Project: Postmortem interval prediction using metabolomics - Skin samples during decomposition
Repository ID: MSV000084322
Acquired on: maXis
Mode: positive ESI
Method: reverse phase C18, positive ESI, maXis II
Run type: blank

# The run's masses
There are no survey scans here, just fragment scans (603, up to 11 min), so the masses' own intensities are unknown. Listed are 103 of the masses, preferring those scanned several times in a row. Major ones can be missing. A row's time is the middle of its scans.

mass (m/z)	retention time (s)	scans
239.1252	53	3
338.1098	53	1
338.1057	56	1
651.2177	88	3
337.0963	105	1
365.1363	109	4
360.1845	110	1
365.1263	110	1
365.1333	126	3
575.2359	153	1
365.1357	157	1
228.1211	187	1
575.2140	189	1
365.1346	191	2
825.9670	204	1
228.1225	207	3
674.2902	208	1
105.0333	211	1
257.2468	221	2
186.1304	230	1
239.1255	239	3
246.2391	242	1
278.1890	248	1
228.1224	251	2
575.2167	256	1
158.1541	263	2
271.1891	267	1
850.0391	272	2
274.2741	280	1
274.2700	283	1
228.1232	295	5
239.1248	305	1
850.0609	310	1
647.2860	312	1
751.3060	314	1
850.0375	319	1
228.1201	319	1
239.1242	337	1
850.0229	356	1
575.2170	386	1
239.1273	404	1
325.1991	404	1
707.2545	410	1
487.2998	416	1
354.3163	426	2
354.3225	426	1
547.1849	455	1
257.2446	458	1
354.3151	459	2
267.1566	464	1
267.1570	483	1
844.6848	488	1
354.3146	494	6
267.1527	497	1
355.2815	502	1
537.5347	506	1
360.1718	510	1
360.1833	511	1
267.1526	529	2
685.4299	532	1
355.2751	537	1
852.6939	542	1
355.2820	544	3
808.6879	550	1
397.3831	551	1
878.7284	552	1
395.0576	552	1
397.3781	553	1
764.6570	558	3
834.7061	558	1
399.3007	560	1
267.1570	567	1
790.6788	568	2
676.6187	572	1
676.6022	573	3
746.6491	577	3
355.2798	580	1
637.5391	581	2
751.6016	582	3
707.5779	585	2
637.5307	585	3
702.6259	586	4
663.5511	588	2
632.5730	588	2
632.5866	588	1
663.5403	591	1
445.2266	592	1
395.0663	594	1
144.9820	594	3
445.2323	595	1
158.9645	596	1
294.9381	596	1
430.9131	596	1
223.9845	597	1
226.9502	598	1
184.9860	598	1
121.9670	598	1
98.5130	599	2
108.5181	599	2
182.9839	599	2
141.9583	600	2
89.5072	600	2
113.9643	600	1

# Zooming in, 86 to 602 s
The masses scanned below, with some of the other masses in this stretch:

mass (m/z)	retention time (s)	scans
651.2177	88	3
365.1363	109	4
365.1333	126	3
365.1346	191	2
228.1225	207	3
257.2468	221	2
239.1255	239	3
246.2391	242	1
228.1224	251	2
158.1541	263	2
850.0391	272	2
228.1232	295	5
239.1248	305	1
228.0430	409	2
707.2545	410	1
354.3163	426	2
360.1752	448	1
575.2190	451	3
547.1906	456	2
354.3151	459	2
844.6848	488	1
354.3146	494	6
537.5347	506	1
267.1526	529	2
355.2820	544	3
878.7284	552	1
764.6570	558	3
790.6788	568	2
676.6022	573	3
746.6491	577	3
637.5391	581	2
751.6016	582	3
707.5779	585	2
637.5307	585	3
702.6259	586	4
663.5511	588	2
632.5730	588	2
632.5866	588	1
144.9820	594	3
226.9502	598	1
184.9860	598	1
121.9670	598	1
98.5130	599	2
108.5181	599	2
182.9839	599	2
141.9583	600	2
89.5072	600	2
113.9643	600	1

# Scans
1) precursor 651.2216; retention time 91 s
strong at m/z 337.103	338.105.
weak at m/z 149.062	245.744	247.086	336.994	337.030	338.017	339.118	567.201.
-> Ion formula probably C36H36NaO10+. Confidence 0.57.

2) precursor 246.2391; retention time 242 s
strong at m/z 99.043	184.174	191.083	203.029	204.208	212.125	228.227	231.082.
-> Ion formula probably C14H32NO2+. A better scan would help confirm this.

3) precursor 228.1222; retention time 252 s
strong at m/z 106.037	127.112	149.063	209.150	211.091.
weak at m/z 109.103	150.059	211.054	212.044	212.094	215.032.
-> Ion formula probably C11H18NO4+. A better scan would help confirm this. Much of the strong signal is not assigned to this ion.

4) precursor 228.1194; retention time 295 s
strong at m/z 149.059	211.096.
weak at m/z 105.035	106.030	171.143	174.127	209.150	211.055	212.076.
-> Tentative formulas, best first: C9H19NNaO4+, score 0.41.

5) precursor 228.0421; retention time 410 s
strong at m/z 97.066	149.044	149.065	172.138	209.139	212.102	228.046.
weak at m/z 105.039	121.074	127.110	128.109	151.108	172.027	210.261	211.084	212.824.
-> Low-mass fragments fit 97.066 C6H9O+.

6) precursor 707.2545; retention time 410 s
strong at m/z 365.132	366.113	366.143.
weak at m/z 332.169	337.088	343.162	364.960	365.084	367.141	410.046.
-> Tentative formulas, best first: C34H43O16+, score 0.33.

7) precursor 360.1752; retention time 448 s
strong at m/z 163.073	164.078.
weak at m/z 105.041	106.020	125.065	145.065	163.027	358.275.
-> Ion formula probably C20H26NO5+. A better scan would help confirm this. Much of the strong signal is not assigned to this ion.

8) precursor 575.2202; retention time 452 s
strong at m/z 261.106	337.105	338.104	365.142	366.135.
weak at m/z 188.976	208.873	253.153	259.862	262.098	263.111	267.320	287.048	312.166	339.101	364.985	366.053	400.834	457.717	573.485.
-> Ion C31H36NaO9+, likely [M+Na]+ of C31H36O9; structure open. Confidence 0.76.
Peak formulas, by exact mass: 339.101: C21H16NaO3+; 365.142: C22H21O5+

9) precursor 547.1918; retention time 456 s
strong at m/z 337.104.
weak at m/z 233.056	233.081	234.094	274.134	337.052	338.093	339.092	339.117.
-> Tentative formulas, best first: C26H31N2O11+, score 0.08.

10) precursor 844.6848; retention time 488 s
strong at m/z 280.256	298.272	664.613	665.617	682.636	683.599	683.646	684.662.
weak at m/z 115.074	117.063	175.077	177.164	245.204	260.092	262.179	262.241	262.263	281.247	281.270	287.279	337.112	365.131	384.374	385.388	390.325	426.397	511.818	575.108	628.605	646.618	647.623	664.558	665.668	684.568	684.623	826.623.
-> Ion C48H94NO10+, likely [M+H]+ of C48H93NO10; structure open. Confidence 0.75.
Peak formulas, by exact mass: 115.074: C6H11O2+; 175.077: C11H11O2+; 177.164: C13H21+; 260.092: C14H14NO4+; 262.179: C16H24NO2+; 281.247: C18H33O2+; 298.272: C18H36NO2+; 337.112: C13H21O10+; 390.325: C21H44NO5+; 426.397: C26H52NO3+; 646.618: C42H80NO3+ loss of C6H14O7; 665.617: C46H81O2+; 682.636: C42H84NO5+ loss of C6H10O5; 683.599: C45H79O4+; 684.623: C45H82NO3+; 684.662: C46H86NO2+

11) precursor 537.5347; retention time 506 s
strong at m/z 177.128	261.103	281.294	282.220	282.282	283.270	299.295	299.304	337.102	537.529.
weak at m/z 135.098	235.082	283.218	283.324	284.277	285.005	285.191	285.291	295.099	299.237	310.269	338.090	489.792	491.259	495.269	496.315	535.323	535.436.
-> Ion formula probably C34H69N2O2+. Confidence 0.58.
Structure candidates for C34H68N2O2 [M+H]+, most likely first: N-[2-(hexadecanoylamino)ethyl]hexadecanamide, CCCCCCCCCCCCCCCC(=O)NCCNC(=O)CCCCCCCCCCCCCCC (38%); 2-hexyl-N-[2-(2-hexyldecanoylamino)ethyl]decanamide, CCCCCCCCC(CCCCCC)C(=O)NCCNC(=O)C(CCCCCC)CCCCCCCC (8%); none of these (54%)
Peak formulas, by exact mass: 177.128: C12H17O+; 281.294: C18H37N2+; 282.282: C18H36NO+; 285.291: C17H37N2O+; 299.295: C19H39O2+; 299.304: C18H39N2O+; 537.529: precursor

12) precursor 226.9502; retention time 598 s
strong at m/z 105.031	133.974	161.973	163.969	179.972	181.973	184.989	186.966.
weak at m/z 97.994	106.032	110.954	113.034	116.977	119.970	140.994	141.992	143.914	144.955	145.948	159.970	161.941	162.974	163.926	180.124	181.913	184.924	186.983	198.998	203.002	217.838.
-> Likely salt cluster ion. A better scan would help confirm this. Confidence 0.77.

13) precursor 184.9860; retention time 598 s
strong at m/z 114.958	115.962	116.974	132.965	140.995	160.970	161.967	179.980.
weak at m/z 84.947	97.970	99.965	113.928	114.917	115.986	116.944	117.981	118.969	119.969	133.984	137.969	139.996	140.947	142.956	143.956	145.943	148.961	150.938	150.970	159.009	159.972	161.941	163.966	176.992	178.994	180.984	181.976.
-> Likely inorganic or metal-containing ion. Confidence 0.80.

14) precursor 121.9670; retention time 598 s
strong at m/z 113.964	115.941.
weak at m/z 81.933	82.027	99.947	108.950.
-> Likely inorganic or metal-containing ion. A better scan would help confirm this. Confidence 0.76.

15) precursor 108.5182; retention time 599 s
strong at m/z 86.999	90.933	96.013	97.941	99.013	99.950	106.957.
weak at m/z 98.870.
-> Likely inorganic or metal-containing ion. A better scan would help confirm this. Confidence 0.77.

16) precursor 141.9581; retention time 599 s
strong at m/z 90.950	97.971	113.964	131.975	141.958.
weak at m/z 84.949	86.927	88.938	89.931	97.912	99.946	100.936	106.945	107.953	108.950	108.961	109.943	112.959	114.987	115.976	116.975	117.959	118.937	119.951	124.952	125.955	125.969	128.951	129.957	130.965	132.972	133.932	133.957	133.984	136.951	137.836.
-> Likely inorganic or metal-containing ion. A better scan would help confirm this. Confidence 0.78.

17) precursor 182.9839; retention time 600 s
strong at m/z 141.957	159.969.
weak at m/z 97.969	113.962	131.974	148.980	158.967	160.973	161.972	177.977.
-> Likely inorganic or metal-containing ion. Confidence 0.80.

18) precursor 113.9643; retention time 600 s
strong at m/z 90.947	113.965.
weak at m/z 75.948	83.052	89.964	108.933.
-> Reads as iron adduct ion (FeC2H4NO+). A better scan would help confirm this. Confidence 0.95.

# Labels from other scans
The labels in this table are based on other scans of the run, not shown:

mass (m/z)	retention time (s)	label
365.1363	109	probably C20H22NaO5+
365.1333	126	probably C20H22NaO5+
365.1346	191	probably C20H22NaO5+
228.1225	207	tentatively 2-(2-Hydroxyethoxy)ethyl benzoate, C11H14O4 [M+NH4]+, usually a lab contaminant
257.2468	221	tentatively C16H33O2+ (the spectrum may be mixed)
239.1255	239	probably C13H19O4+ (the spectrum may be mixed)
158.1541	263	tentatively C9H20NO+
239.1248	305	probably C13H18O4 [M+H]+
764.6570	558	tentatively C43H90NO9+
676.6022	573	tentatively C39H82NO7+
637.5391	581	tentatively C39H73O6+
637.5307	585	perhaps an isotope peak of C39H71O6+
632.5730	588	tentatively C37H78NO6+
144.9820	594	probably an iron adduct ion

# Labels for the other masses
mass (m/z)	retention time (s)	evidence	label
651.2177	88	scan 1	tentatively C36H36NaO10+
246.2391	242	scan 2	tentatively C14H32NO2+
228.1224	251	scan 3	tentatively C11H18NO4+ (the spectrum may be mixed)
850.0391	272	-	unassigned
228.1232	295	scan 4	unassigned
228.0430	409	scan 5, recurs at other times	unassigned (perhaps background, or a peak's tail)
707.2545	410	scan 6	unassigned
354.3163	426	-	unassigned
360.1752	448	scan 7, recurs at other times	tentatively C20H26NO5+ (the spectrum may be mixed) (perhaps background, or a peak's tail)
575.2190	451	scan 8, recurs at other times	probably C31H36O9 [M+Na]+ (perhaps background, or a peak's tail)
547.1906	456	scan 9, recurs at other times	unassigned (perhaps background, or a peak's tail)
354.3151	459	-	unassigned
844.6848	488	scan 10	probably C48H93NO10 [M+H]+
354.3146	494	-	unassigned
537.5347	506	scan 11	tentatively C34H69N2O2+
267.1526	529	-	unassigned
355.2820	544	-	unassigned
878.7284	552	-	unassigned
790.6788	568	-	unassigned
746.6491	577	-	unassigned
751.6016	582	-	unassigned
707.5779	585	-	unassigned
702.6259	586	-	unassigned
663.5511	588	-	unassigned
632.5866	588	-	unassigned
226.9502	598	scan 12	probably a salt cluster ion
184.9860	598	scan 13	probably an inorganic or metal-containing ion
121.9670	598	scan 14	probably an inorganic or metal-containing ion
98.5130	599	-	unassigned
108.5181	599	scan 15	probably an inorganic or metal-containing ion
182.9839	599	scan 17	probably an inorganic or metal-containing ion
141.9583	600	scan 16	probably an inorganic or metal-containing ion
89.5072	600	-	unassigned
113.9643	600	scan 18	probably an iron adduct ion